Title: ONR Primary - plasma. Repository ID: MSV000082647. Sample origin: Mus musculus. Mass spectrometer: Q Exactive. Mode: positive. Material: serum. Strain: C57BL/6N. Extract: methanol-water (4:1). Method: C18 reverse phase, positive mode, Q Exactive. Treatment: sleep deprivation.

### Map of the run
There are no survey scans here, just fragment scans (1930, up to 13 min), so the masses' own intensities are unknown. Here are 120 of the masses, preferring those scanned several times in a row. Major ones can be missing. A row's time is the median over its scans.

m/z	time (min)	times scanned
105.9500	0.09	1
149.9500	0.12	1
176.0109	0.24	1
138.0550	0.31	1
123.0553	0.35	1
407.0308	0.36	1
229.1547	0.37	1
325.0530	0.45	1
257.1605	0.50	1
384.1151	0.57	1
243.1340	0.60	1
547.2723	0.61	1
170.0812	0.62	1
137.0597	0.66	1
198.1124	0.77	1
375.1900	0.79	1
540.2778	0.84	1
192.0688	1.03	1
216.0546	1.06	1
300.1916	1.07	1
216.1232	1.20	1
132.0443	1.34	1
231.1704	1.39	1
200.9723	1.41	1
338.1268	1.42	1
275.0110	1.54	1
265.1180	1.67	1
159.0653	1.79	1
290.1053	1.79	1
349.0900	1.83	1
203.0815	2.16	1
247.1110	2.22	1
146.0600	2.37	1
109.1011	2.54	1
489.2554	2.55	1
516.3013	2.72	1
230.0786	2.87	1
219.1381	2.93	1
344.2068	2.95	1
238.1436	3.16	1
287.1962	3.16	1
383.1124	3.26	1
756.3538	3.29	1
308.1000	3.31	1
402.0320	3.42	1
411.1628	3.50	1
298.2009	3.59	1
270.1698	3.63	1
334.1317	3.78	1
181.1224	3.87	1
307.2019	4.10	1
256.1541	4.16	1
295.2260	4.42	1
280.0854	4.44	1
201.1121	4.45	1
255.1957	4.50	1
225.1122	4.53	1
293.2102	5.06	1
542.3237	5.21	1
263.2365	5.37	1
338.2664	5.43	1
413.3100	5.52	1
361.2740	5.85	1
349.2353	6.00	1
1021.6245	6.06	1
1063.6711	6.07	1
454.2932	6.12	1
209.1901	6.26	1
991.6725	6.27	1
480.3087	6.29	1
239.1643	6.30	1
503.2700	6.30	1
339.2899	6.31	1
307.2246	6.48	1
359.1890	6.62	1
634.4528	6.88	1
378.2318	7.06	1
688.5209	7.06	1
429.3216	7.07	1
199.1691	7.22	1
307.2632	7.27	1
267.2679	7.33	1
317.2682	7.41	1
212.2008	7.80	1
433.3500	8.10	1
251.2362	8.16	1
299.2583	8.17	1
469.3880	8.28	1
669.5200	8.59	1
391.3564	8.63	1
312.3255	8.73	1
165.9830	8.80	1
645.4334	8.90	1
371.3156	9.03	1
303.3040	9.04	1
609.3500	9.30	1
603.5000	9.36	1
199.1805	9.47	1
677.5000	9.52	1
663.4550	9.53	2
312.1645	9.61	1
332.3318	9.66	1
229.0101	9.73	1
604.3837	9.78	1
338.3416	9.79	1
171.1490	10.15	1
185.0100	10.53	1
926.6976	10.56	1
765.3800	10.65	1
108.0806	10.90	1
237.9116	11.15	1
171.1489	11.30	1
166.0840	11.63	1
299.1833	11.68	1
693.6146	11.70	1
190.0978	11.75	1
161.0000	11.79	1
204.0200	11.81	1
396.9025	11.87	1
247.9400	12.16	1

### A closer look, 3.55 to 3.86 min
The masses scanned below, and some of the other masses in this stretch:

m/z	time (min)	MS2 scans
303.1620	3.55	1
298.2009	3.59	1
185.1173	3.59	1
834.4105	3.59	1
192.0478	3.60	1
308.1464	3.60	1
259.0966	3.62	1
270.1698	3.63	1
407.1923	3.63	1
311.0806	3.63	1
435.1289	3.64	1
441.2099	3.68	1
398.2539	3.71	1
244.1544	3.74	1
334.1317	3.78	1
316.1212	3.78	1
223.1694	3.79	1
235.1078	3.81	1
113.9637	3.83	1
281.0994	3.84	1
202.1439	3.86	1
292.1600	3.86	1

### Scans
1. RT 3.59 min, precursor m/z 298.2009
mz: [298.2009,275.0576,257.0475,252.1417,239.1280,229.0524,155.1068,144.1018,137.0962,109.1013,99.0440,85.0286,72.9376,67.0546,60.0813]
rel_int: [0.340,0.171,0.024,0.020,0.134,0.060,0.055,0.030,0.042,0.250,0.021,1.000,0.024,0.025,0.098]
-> [M+H]+ of CAR 9:2, C16H27NO4 (rule-based lipid annotation).
Peaks: 298.2009 = C16H28NO4+ (precursor); 239.1280 = C13H19O4+ (C3H9N lost); 155.1068 = C9H15O2+; 137.0962 = C9H13O+; 109.1013 = C8H13+; 85.0286 = C4H5O2+; 60.0813 = C3H10N+

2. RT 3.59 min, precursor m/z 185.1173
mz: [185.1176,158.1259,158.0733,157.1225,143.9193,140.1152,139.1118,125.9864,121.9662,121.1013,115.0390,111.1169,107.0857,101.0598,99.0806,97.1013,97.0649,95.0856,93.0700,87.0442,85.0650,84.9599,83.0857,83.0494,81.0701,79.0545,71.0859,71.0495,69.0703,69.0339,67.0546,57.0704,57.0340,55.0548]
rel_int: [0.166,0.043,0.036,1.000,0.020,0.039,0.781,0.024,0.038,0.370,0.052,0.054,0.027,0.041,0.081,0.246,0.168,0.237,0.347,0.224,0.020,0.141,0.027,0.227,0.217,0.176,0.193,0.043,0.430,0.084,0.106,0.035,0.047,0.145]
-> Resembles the [M+H]+ spectrum of Allyl hexanoate (C=CCOC(=O)CCCCC, m/z 157.1223); the precursor differs by +CO. That gives C10H16O3 ([M+H]+). The link is tentative.
Peaks: 185.1176 = C10H17O3+ (precursor); 157.1225 = C9H17O2+ (CO lost); 139.1118 = C9H15O+ (CH2O2 lost); 121.1013 = C9H13+ (CH2O2 + H2O lost); 115.0390 = C5H7O3+ (C5H10 lost); 111.1169 = C8H15+ (C2H2O3 lost); 101.0598 = C5H9O2+ (C5H8O lost); 99.0806 = C6H11O+ (C4H6O2 lost); 97.1013 = C7H13+ (C3H4O3 lost); 97.0649 = C6H9O+ (C4H8O2 lost); 95.0856 = C7H11+ (C3H6O3 lost); 93.0700 = C7H9+ (C3H8O3 lost); 87.0442 = C4H7O2+ (C6H10O lost); 85.0650 = C5H9O+; 83.0857 = C6H11+; 83.0494 = C5H7O+; 81.0701 = C6H9+; 79.0545 = C6H7+; 71.0859 = C5H11+; 71.0495 = C4H7O+; 69.0703 = C5H9+; 69.0339 = C4H5O+; 67.0546 = C5H7+; 57.0704 = C4H9+; 57.0340 = C3H5O+; 55.0548 = C4H7+

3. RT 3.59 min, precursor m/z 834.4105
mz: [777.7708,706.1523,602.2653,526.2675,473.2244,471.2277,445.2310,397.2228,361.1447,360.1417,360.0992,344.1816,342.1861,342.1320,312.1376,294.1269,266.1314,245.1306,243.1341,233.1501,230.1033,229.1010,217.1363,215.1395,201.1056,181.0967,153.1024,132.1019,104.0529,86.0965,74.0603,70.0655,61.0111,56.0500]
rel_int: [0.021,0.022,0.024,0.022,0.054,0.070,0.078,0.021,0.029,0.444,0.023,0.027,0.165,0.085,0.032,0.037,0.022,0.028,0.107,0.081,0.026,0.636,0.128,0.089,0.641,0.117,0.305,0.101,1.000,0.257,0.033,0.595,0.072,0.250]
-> By mass alone: 153.1024 C8H13N2O+, 132.1019 C6H14NO2+, 86.0965 C5H12N+, 70.0655 C4H8N+, 56.0500 C3H6N+. Often a marker: 86.0965 (leucine or isoleucine immonium), 70.0655 (proline immonium); isomers are possible.

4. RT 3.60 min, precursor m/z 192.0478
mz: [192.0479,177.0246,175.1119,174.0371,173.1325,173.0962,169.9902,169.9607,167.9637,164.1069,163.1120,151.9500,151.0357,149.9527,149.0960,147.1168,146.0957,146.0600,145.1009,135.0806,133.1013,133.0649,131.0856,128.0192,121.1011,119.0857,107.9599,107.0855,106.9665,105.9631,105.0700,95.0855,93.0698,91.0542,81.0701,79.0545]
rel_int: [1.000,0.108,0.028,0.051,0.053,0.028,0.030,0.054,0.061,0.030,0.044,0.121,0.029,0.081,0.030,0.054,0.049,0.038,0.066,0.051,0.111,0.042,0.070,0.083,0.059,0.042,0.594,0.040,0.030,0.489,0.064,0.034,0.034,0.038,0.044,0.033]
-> By mass alone: 105.0700 C8H9+, 93.0698 C7H9+, 91.0542 C7H7+, 79.0545 C6H7+.

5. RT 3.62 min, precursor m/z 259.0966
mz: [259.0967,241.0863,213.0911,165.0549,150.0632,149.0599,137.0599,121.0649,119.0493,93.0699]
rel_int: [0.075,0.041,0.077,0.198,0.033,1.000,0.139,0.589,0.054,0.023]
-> Ion formula C15H15O4+; adduct and structure open. Estimated probability 1.00. Likely class: Stilbenes.
Peaks: 259.0967 = C15H15O4+ (precursor); 241.0863 = C15H13O3+ (H2O lost); 213.0911 = C14H13O2+ (CH2O2 lost); 165.0549 = C9H9O3+ (C6H6O lost); 149.0599 = C9H9O2+; 137.0599 = C8H9O2+; 121.0649 = C8H9O+; 119.0493 = C8H7O+

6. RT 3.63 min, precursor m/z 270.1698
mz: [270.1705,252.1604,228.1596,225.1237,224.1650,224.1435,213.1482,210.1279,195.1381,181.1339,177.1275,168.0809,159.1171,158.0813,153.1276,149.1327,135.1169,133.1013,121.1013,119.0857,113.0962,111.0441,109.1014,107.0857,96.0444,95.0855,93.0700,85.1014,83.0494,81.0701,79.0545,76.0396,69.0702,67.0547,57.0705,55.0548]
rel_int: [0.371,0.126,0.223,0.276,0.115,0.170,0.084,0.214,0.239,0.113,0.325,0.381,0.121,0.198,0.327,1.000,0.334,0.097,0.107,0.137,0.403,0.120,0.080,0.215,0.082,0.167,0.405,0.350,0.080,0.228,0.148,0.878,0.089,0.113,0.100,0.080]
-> Ion formula C14H24NO4+; adduct and structure open. Estimated probability 1.00. Likely class: Carboxylic acids and derivatives.
Peaks: 270.1705 = C14H24NO4+ (precursor); 252.1604 = C14H22NO3+ (H2O lost); 228.1596 = C12H22NO3+ (C2H2O lost); 224.1650 = C13H22NO2+ (CH2O2 lost); 213.1482 = C12H21O3+ (C2H3NO lost); 195.1381 = C12H19O2+ (C2H5NO2 lost); 177.1275 = C12H17O+ (C2H7NO3 lost); 168.0809 = C12H10N+; 159.1171 = C12H15+; 158.0813 = C7H12NO3+; 153.1276 = C10H17O+; 149.1327 = C11H17+; 135.1169 = C10H15+; 133.1013 = C10H13+; 121.1013 = C9H13+; 119.0857 = C9H11+; 113.0962 = C7H13O+; 111.0441 = C6H7O2+; 109.1014 = C8H13+; 107.0857 = C8H11+; 96.0444 = C5H6NO+; 95.0855 = C7H11+; 93.0700 = C7H9+; 85.1014 = C6H13+; 83.0494 = C5H7O+; 81.0701 = C6H9+; 79.0545 = C6H7+; 76.0396 = C2H6NO2+; 69.0702 = C5H9+; 67.0547 = C5H7+; 57.0705 = C4H9+; 55.0548 = C4H7+

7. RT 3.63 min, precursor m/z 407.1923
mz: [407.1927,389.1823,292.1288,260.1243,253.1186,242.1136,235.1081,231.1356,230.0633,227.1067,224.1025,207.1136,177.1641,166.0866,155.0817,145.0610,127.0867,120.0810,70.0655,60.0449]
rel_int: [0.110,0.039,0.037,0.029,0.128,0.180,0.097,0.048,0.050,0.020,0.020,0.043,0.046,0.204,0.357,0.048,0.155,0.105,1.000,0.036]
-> Likely formula C19H26N4O6 ([M+H]+, ion C19H27N4O6+). Estimated probability 0.97. Likely class: Polypeptides.
Peaks: 407.1927 = C19H27N4O6+ (precursor); 253.1186 = C12H17N2O4+; 242.1136 = C10H16N3O4+; 235.1081 = C12H15N2O3+; 207.1136 = C11H15N2O2+; 177.1641 = C13H21+; 166.0866 = C9H12NO2+; 155.0817 = C7H11N2O2+; 145.0610 = C5H9N2O3+; 127.0867 = C6H11N2O+; 120.0810 = C8H10N+; 70.0655 = C4H8N+
Ranked candidates for C19H26N4O6 [M+H]+: O=C(CNC(=O)C1CCCN1)NC(CO)C(=O)NC(Cc1ccccc1)C(=O)O (in silico) 19%; none of these 81%

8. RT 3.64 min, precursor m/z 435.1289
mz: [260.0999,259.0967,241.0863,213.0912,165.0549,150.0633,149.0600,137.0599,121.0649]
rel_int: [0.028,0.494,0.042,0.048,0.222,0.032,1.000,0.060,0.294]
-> Ion formula C21H23O10+; adduct and structure open. Estimated probability 1.00.
Peaks: 259.0967 = C15H15O4+; 241.0863 = C15H13O3+; 213.0912 = C14H13O2+; 165.0549 = C9H9O3+; 149.0600 = C9H9O2+; 137.0599 = C8H9O2+; 121.0649 = C8H9O+

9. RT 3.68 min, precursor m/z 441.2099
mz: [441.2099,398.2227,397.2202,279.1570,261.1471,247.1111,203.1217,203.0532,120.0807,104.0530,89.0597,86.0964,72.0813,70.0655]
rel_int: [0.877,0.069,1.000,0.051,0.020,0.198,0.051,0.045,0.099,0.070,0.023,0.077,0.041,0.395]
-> Losses from the precursor: CO2 to 397.2202. By mass alone: 120.0807 C8H10N+, 86.0964 C5H12N+, 70.0655 C4H8N+. Often a marker: 70.0655 (proline immonium); isomers are possible.

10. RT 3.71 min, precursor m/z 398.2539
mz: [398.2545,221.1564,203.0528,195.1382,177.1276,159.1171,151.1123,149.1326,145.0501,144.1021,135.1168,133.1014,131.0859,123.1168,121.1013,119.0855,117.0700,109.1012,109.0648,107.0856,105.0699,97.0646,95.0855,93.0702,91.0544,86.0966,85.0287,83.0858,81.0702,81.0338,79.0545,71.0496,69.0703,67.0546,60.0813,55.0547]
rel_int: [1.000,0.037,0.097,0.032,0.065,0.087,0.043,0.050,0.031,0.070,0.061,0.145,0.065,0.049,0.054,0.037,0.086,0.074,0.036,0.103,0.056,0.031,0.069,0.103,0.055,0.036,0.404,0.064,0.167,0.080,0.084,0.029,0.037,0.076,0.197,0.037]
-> Lipid: CAR 14:3;O2 (C21H35NO6, [M+H]+).
Peaks: 398.2545 = C21H36NO6+ (precursor); 195.1382 = C12H19O2+; 177.1276 = C12H17O+; 159.1171 = C12H15+; 151.1123 = C10H15O+; 149.1326 = C11H17+; 145.0501 = C6H9O4+; 144.1021 = C7H14NO2+; 135.1168 = C10H15+; 133.1014 = C10H13+; 131.0859 = C10H11+; 123.1168 = C9H15+; 121.1013 = C9H13+; 119.0855 = C9H11+; 117.0700 = C9H9+; 109.1012 = C8H13+; 109.0648 = C7H9O+; 107.0856 = C8H11+; 105.0699 = C8H9+; 97.0646 = C6H9O+; 95.0855 = C7H11+; 93.0702 = C7H9+; 91.0544 = C7H7+; 86.0966 = C5H12N+; 85.0287 = C4H5O2+; 83.0858 = C6H11+; 81.0702 = C6H9+; 81.0338 = C5H5O+; 79.0545 = C6H7+; 71.0496 = C4H7O+; 69.0703 = C5H9+; 67.0546 = C5H7+; 60.0813 = C3H10N+; 55.0547 = C4H7+

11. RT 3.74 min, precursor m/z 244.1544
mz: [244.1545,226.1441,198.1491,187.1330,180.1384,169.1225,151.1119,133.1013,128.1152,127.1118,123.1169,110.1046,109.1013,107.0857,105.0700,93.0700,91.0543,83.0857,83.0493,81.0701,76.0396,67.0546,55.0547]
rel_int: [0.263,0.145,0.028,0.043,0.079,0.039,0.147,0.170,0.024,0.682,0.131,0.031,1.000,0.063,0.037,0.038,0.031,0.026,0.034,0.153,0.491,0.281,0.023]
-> Ion formula C12H22NO4+; adduct and structure open. Estimated probability 1.00. Likely class: Carboxylic acids and derivatives.
Peaks: 244.1545 = C12H22NO4+ (precursor); 226.1441 = C12H20NO3+ (H2O lost); 187.1330 = C10H19O3+ (C2H3NO lost); 180.1384 = C11H18NO+ (CH2O2 + H2O lost); 151.1119 = C10H15O+ (C2H7NO3 lost); 133.1013 = C10H13+; 127.1118 = C8H15O+; 123.1169 = C9H15+; 109.1013 = C8H13+; 107.0857 = C8H11+; 81.0701 = C6H9+; 76.0396 = C2H6NO2+; 67.0546 = C5H7+

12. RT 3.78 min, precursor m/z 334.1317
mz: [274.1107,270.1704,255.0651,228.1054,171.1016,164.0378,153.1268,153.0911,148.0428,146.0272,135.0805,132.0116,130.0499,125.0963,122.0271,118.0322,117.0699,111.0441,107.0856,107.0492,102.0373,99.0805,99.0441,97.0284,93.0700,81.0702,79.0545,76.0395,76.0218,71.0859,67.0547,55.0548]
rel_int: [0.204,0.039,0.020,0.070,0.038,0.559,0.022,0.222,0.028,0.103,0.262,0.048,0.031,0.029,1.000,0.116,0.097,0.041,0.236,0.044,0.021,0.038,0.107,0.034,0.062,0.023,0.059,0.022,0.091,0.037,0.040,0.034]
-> Likely formula C14H23NO6S ([M+H]+, ion C14H24NO6S+). Estimated probability 0.96. Likely class: Carboxylic acids and derivatives.
Peaks: 274.1107 = C12H20NO4S+ (C2H4O2 lost); 228.1054 = C11H18NO2S+; 164.0378 = C5H10NO3S+; 153.0911 = C9H13O2+; 146.0272 = C5H8NO2S+; 135.0805 = C9H11O+; 132.0116 = C4H6NO2S+; 122.0271 = C3H8NO2S+; 118.0322 = C4H8NOS+; 117.0699 = C9H9+; 111.0441 = C6H7O2+; 107.0856 = C8H11+; 107.0492 = C7H7O+; 99.0441 = C5H7O2+; 93.0700 = C7H9+; 79.0545 = C6H7+; 76.0218 = C2H6NS+
Ranked candidates for C14H23NO6S [M+H]+: CC(=O)NC(CSC1CC(=O)OC1CCCCCO)C(=O)O 8%; CCCCC(O)C1OC(=O)CC1SCC(NC(C)=O)C(=O)O (in silico) 3%; none of these 89%

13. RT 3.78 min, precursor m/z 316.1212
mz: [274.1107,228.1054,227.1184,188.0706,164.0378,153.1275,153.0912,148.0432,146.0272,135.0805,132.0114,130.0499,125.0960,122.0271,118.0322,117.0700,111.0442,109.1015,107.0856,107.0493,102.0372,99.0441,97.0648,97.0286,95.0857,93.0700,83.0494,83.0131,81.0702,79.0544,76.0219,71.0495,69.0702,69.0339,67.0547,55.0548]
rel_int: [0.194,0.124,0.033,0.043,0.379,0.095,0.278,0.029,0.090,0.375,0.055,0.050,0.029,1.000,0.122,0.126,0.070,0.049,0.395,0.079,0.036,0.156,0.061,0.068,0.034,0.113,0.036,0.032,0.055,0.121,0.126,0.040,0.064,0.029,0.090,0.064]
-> Appears at about the same time as scan 12, and the two masses fit one molecule, C14H23NO6S, as [M+H]+ there and [M+H-H2O]+ here. The ion is then C14H22NO5S+.
Peaks: 274.1107 = C12H20NO4S+ (C2H2O lost); 228.1054 = C11H18NO2S+ (C3H4O3 lost); 188.0706 = C11H10NO2+; 164.0378 = C5H10NO3S+; 153.1275 = C10H17O+; 153.0912 = C9H13O2+; 146.0272 = C5H8NO2S+; 135.0805 = C9H11O+; 132.0114 = C4H6NO2S+; 130.0499 = C5H8NO3+; 122.0271 = C3H8NO2S+; 118.0322 = C4H8NOS+; 117.0700 = C9H9+; 111.0442 = C6H7O2+; 109.1015 = C8H13+; 107.0856 = C8H11+; 107.0493 = C7H7O+; 99.0441 = C5H7O2+; 97.0648 = C6H9O+; 97.0286 = C5H5O2+; 93.0700 = C7H9+; 81.0702 = C6H9+; 79.0544 = C6H7+; 76.0219 = C2H6NS+; 71.0495 = C4H7O+; 69.0702 = C5H9+; 67.0547 = C5H7+; 55.0548 = C4H7+

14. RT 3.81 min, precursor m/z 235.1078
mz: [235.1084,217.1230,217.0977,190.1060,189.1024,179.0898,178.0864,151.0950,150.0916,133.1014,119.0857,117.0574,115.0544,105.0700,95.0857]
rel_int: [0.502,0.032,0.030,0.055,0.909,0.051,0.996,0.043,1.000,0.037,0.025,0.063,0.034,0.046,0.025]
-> Likely formula C12H14N2O3 ([M+H]+, ion C12H15N2O3+). Estimated probability 0.97. Likely class: Carboxylic acids and derivatives.
Peaks: 235.1084 = C12H15N2O3+ (precursor); 189.1024 = C11H13N2O+ (CH2O2 lost); 178.0864 = C10H12NO2+ (C2H3NO lost); 150.0916 = C9H12NO+ (C3H3NO2 lost); 105.0700 = C8H9+
Ranked candidates for C12H14N2O3 [M+H]+: C=CCCc1ccc(C(=O)NCC(=O)O)nc1 (in silico) 15%; none of these 85%

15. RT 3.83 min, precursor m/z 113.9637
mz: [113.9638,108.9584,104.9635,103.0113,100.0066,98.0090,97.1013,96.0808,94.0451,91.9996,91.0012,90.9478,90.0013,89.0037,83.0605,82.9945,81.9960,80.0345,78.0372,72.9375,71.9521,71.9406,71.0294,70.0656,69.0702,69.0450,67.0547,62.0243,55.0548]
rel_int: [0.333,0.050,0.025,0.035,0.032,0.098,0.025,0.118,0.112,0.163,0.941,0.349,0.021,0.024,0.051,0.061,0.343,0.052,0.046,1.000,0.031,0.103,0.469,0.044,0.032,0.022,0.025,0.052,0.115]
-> No annotation.

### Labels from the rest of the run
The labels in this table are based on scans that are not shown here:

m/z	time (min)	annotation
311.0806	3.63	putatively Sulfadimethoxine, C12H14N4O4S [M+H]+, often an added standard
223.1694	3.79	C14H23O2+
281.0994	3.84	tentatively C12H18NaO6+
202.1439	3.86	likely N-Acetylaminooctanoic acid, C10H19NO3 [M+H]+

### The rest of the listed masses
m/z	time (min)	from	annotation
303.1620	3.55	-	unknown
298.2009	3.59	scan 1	CAR 9:2, C16H27NO4 [M+H]+
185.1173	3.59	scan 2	probably C10H16O3 [M+H]+
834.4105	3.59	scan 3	unknown
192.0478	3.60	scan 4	unknown
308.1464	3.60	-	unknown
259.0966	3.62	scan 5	C15H15O4+
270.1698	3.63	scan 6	C14H24NO4+
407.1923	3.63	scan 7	probably C19H26N4O6 [M+H]+
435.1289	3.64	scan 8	C21H23O10+
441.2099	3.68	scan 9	unknown
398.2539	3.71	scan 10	CAR 14:3;O2, C21H35NO6 [M+H]+
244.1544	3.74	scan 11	C12H22NO4+
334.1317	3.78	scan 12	probably C14H23NO6S [M+H]+
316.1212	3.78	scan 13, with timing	probably [M+H-H2O]+ of the molecule that gives 334.1317 (C14H23NO6S)
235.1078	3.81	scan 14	probably C12H14N2O3 [M+H]+
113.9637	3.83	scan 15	unknown
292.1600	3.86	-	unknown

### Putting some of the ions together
- At 3.78 min, 2 masses probably come from one molecule, C14H23NO6S: 334.1317 [M+H]+ and 316.1212 [M+H-H2O]+.